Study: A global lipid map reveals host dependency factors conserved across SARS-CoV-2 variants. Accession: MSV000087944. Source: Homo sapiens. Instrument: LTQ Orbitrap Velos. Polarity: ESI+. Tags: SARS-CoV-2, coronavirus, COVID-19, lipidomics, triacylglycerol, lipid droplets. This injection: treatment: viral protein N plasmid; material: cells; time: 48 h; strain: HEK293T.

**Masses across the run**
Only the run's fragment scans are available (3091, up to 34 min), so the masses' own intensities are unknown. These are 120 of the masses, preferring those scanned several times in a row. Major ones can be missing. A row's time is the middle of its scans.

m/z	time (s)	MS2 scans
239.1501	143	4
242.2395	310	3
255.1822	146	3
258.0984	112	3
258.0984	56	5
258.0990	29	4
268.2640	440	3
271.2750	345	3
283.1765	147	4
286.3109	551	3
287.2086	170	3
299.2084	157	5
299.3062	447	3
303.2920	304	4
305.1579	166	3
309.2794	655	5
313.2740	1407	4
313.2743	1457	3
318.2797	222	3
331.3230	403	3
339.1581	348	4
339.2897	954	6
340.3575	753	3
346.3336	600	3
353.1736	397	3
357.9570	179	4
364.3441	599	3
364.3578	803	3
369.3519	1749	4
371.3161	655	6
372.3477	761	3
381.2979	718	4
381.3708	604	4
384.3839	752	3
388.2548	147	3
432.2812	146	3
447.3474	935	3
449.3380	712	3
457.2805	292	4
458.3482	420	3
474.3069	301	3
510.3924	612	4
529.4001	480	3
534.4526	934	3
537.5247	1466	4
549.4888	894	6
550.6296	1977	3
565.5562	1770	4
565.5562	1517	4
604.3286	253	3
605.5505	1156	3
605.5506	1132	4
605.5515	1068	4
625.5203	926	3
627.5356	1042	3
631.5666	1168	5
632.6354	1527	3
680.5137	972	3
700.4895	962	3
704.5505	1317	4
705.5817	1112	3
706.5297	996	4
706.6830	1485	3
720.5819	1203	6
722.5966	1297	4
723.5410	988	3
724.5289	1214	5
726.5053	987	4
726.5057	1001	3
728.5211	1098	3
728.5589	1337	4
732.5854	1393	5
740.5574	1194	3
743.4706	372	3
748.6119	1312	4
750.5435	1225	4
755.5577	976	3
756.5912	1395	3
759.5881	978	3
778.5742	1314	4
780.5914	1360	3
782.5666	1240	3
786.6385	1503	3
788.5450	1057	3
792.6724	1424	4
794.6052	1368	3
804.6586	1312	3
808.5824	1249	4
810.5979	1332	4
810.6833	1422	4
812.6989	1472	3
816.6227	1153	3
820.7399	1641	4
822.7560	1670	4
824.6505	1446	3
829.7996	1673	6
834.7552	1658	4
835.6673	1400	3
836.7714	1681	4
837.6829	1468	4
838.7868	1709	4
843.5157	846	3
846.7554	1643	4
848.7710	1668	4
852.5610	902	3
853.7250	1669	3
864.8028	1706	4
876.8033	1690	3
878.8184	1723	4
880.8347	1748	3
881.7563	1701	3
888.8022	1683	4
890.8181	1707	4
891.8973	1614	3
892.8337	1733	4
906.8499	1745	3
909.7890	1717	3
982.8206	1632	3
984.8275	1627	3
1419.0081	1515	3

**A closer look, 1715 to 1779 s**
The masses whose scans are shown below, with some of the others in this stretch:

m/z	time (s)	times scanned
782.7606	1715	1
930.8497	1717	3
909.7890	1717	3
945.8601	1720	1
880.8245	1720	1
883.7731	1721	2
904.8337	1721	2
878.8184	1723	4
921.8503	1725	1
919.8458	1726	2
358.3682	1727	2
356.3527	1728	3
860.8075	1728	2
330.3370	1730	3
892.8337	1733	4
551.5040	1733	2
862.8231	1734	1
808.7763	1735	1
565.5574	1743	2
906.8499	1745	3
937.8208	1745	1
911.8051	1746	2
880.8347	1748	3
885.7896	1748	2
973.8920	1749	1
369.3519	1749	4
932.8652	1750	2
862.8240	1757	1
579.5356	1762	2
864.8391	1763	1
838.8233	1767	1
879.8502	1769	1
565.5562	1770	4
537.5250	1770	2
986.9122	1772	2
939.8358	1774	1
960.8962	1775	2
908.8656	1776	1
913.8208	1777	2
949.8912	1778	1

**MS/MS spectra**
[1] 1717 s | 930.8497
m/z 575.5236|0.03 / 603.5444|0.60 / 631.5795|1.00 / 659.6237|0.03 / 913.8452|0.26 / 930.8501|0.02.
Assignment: Tentative composition C59H112NO6+.

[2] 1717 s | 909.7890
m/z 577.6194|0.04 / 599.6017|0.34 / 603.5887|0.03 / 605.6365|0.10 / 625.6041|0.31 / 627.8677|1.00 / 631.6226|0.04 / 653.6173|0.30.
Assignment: Composition C57H106NaO6+; not identified further. This scan alone may not settle the call.

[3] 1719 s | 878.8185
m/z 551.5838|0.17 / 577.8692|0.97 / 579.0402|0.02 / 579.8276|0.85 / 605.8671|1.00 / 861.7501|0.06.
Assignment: Tentative composition C55H108NO6+. Some main peaks are unassigned, so the spectrum may be mixed.

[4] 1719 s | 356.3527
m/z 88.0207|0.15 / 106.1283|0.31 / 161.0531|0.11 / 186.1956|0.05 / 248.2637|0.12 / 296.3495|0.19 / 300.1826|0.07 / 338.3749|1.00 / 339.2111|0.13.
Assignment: Composition C22H46NO2+; not identified further. Some main peaks are unassigned, so the spectrum may be mixed.

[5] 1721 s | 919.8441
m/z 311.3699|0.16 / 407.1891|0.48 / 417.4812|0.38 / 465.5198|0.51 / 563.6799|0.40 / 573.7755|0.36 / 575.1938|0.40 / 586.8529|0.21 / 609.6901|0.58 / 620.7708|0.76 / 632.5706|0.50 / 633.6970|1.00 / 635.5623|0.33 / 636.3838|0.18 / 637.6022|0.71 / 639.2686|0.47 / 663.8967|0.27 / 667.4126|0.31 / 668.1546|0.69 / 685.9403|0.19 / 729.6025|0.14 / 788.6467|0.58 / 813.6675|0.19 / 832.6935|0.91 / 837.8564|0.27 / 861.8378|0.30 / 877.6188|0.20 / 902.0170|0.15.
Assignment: Tentative composition C57H111N2O6+. Another ion of the same compound would help confirm this.

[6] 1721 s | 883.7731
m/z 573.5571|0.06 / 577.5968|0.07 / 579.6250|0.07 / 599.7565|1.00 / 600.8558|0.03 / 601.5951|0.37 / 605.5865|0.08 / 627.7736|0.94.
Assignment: Composition C55H104NaO6+; not identified further. This scan alone may not settle the call.

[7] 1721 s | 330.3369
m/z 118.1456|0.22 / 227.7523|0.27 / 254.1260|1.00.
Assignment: Tentative composition C20H44NO2+. Some main peaks are unassigned, so the spectrum may be mixed.

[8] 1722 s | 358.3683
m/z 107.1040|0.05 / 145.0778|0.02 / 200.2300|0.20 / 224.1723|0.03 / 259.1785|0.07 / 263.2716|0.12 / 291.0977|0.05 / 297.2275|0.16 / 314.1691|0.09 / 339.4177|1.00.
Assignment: Tentative composition C22H48NO2+. Some main peaks are unassigned, so the spectrum may be mixed.

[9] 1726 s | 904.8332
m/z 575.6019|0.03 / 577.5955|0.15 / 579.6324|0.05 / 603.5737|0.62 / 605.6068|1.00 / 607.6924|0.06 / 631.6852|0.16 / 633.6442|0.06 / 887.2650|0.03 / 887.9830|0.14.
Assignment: Tentative composition C57H110NO6+.

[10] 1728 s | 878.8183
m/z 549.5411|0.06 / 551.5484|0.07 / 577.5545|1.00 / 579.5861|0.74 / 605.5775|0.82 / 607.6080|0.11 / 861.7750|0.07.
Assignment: Tentative composition C55H108NO6+.

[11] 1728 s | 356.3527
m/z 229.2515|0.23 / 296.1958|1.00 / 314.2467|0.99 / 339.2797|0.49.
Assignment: Composition C22H46NO2+; not identified further.

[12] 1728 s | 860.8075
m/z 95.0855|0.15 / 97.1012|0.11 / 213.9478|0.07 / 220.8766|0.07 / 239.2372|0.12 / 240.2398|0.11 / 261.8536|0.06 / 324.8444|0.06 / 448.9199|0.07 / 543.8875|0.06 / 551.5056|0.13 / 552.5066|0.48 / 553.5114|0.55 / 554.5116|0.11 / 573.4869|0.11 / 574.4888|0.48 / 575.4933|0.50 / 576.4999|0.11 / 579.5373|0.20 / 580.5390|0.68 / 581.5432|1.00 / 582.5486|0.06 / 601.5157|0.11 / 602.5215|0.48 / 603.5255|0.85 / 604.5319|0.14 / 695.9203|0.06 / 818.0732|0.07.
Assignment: Tentative composition C55H106NO5+.

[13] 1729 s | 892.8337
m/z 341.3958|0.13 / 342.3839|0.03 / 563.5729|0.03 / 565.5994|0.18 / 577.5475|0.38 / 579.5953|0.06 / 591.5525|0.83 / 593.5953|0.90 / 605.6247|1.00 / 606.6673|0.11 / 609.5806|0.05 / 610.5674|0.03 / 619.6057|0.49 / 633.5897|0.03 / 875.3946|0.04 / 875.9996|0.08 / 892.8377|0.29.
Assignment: Tentative composition C56H110NO6+.

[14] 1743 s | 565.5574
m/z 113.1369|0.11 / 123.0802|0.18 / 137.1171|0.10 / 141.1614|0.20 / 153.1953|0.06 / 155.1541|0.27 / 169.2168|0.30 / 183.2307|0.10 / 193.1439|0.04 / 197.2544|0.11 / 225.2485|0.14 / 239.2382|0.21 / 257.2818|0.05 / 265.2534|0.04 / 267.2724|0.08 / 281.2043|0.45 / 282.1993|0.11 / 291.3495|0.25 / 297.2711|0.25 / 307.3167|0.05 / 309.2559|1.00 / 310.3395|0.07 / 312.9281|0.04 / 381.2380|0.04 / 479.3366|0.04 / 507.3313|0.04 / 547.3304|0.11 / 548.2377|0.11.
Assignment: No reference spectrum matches. No confident formula. By mass alone: 155.1541 C9H19N2+, 123.0802 C8H11O+.

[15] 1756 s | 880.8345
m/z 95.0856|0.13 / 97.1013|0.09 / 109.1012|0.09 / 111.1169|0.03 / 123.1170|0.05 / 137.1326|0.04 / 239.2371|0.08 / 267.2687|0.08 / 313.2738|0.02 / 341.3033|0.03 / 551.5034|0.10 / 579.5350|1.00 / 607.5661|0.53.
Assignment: Level 3: TG 52:0 | C55H106O6 | [M+NH4]+.
Peak assignments:
607.5661: C39H75O4+
579.5350: C37H71O4+
551.5034: C35H67O4+
267.2687: C18H35O+
239.2371: C16H31O+
123.1170: C9H15+
109.1012: C8H13+
97.1013: C7H13+
95.0856: C7H11+

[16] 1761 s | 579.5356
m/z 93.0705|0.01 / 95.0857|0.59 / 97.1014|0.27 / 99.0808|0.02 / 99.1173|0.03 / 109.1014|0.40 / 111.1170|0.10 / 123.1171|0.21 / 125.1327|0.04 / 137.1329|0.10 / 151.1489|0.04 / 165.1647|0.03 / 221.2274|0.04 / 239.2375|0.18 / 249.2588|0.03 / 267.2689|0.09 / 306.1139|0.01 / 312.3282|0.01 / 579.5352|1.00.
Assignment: Composition C37H71O4+; not identified further. Likely class: Glycerolipids.
Peak assignments:
579.5352: precursor
267.2689: C18H35O+
249.2588: C18H33+
239.2375: C16H31O+
221.2274: C16H29+
165.1647: C12H21+
151.1489: C11H19+
137.1329: C10H17+
125.1327: C9H17+
123.1171: C9H15+
111.1170: C8H15+
109.1014: C8H13+
99.1173: C7H15+
97.1014: C7H13+
95.0857: C7H11+

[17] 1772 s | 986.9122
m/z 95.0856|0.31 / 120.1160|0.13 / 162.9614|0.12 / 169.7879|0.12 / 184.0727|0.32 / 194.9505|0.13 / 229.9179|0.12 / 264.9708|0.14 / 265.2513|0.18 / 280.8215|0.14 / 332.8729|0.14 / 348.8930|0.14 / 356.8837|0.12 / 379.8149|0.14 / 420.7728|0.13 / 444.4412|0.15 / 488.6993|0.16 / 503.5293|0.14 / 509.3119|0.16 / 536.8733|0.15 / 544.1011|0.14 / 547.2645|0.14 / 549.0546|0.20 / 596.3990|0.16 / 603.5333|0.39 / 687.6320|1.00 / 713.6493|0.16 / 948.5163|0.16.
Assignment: [M+NH4]+ of TG 60:3, C63H116O6 (rule-based lipid annotation).
Peak assignments:
444.4412: C27H58NO3+
95.0856: C7H11+

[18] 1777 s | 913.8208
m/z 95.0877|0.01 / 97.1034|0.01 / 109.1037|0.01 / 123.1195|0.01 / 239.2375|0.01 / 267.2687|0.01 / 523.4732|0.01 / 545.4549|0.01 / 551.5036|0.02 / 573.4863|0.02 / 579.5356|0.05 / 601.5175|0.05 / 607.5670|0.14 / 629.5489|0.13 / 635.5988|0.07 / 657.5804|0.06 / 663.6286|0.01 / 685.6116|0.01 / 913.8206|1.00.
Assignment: Likely formula C57H110O6 ([M+Na]+, ion C57H110NaO6+). Likely class: Glycerolipids.
Peak assignments:
913.8206: precursor
685.6116: C43H82NaO4+
657.5804: C41H78NaO4+
635.5988: C41H79O4+
629.5489: C39H74NaO4+
607.5670: C39H75O4+
601.5175: C37H70NaO4+
579.5356: C37H71O4+
573.4863: C35H66NaO4+
551.5036: C35H67O4+
545.4549: C33H62NaO4+
523.4732: C33H63O4+
267.2687: C18H35O+
239.2375: C16H31O+

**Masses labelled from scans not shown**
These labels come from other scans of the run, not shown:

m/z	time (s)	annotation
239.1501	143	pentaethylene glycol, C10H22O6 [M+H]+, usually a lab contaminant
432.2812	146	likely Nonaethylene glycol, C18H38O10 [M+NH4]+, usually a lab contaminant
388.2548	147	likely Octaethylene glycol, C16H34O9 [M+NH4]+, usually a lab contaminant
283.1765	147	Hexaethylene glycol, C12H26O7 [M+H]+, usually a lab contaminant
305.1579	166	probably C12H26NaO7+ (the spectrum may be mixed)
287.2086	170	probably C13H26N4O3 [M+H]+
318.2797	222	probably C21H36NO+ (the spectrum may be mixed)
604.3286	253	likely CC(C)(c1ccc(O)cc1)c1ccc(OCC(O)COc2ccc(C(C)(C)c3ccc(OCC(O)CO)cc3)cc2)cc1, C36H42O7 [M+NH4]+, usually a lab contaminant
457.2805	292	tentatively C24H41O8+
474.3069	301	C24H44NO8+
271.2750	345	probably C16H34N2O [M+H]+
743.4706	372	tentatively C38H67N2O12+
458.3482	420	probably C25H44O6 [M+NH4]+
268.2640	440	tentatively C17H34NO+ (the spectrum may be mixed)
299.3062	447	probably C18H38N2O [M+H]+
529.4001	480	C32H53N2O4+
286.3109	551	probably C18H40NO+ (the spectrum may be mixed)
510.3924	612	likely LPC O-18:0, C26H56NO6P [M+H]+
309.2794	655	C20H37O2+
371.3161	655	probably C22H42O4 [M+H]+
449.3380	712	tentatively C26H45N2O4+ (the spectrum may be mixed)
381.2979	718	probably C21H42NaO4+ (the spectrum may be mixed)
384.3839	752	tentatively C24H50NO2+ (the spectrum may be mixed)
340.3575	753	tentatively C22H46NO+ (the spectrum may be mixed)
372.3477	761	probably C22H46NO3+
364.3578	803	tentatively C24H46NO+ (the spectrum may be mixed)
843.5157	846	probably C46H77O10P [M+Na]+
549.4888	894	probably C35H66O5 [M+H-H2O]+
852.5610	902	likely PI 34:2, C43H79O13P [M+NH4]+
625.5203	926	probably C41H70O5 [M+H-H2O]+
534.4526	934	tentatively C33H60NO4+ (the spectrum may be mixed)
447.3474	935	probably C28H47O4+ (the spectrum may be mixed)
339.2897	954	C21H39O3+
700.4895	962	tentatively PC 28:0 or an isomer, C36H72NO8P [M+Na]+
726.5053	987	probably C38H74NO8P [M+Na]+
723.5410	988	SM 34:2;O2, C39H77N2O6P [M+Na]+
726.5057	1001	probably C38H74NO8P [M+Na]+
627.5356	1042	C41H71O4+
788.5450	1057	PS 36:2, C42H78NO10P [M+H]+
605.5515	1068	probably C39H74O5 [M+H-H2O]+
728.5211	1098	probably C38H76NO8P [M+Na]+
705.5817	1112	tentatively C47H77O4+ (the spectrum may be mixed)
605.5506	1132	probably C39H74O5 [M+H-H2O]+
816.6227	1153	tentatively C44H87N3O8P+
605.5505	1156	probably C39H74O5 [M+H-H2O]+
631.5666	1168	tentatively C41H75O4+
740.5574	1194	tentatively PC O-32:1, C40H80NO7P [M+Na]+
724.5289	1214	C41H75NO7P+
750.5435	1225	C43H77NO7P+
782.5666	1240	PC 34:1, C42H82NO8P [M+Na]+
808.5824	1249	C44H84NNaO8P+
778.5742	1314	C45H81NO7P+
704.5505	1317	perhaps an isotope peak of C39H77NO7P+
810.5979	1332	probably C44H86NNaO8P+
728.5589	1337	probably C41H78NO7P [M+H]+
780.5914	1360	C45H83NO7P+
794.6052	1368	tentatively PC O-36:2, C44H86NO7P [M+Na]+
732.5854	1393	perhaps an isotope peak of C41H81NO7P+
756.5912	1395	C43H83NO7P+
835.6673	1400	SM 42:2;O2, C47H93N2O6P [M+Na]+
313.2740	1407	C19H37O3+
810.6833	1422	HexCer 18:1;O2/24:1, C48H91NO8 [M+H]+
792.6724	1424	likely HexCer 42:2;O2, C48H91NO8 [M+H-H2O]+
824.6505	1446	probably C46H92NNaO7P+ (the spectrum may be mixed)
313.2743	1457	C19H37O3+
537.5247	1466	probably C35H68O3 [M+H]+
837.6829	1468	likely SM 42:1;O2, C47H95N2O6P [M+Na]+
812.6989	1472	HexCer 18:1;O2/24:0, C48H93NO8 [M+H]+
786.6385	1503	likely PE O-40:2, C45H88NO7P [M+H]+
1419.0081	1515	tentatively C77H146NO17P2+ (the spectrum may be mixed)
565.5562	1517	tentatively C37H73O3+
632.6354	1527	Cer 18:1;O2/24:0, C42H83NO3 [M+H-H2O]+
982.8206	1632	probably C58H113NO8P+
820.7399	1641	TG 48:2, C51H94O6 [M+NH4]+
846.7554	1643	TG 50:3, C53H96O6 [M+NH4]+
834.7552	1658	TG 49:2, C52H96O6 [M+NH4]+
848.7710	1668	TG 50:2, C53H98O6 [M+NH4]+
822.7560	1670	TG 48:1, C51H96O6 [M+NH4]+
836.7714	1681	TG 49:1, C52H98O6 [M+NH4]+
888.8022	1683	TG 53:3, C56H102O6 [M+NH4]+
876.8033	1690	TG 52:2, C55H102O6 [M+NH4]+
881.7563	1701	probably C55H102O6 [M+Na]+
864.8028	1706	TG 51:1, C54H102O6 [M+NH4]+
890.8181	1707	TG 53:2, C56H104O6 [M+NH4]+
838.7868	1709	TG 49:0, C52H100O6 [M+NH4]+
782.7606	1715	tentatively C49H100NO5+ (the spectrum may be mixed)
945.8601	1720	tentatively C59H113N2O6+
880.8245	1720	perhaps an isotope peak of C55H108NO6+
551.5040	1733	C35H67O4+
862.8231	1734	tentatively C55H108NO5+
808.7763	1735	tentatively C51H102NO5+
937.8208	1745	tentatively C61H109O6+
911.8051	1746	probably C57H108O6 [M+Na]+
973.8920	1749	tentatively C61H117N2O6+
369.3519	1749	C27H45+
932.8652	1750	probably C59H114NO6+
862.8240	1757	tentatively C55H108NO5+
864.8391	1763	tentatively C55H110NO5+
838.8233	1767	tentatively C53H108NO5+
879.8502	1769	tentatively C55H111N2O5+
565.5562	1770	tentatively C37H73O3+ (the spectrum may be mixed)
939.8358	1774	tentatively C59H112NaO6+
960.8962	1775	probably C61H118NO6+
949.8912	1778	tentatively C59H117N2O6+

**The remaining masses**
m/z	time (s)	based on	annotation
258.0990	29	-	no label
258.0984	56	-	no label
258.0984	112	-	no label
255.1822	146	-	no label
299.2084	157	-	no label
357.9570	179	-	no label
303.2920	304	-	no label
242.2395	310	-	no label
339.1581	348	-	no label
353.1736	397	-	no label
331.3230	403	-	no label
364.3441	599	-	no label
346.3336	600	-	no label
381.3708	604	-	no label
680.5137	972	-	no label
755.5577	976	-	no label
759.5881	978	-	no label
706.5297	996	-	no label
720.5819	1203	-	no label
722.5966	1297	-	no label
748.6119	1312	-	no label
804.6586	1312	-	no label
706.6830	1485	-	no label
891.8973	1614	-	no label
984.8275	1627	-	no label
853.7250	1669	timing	probably [M+Na]+ of the molecule that gives 848.7710 (TG 50:2)
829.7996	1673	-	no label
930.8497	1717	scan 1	tentatively C59H112NO6+
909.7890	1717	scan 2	probably C57H106NaO6+
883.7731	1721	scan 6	probably C55H104NaO6+
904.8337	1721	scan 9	tentatively C57H110NO6+
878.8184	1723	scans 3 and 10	tentatively C55H108NO6+ (the spectrum may be mixed)
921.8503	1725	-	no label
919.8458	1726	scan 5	tentatively C57H111N2O6+
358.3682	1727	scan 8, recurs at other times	tentatively C22H48NO2+ (the spectrum may be mixed) (perhaps background, or a peak's tail)
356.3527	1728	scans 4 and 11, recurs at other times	probably C22H46NO2+ (the spectrum may be mixed) (perhaps background, or a peak's tail)
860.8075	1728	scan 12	tentatively C55H106NO5+
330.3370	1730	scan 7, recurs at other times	tentatively C20H44NO2+ (the spectrum may be mixed) (perhaps background, or a peak's tail)
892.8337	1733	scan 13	tentatively C56H110NO6+
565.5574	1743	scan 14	no label
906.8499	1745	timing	probably [M+NH4]+ of the molecule that gives 911.8051 (C57H108O6)
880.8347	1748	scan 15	TG 52:0, C55H106O6 [M+NH4]+
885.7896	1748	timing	probably [M+Na]+ of the molecule that gives 880.8347 (TG 52:0)
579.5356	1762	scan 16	C37H71O4+
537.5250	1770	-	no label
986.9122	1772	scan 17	TG 60:3, C63H116O6 [M+NH4]+
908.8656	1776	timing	probably [M+NH4]+ of the molecule that gives 913.8208 (C57H110O6)
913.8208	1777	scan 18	probably C57H110O6 [M+Na]+
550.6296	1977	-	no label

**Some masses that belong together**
- At 1668 s, 2 masses probably come from one molecule, TG 50:2 (C53H98O6): 848.7710 [M+NH4]+ and 853.7250 [M+Na]+.
- At 1746 s, 2 masses probably come from one molecule, C57H108O6: 911.8051 [M+Na]+ and 906.8499 [M+NH4]+.
- At 1748 s, 2 masses probably come from one molecule, TG 52:0 (C55H106O6): 880.8347 [M+NH4]+ and 885.7896 [M+Na]+.
- At 1777 s, 2 masses probably come from one molecule, C57H110O6: 913.8208 [M+Na]+ and 908.8656 [M+NH4]+.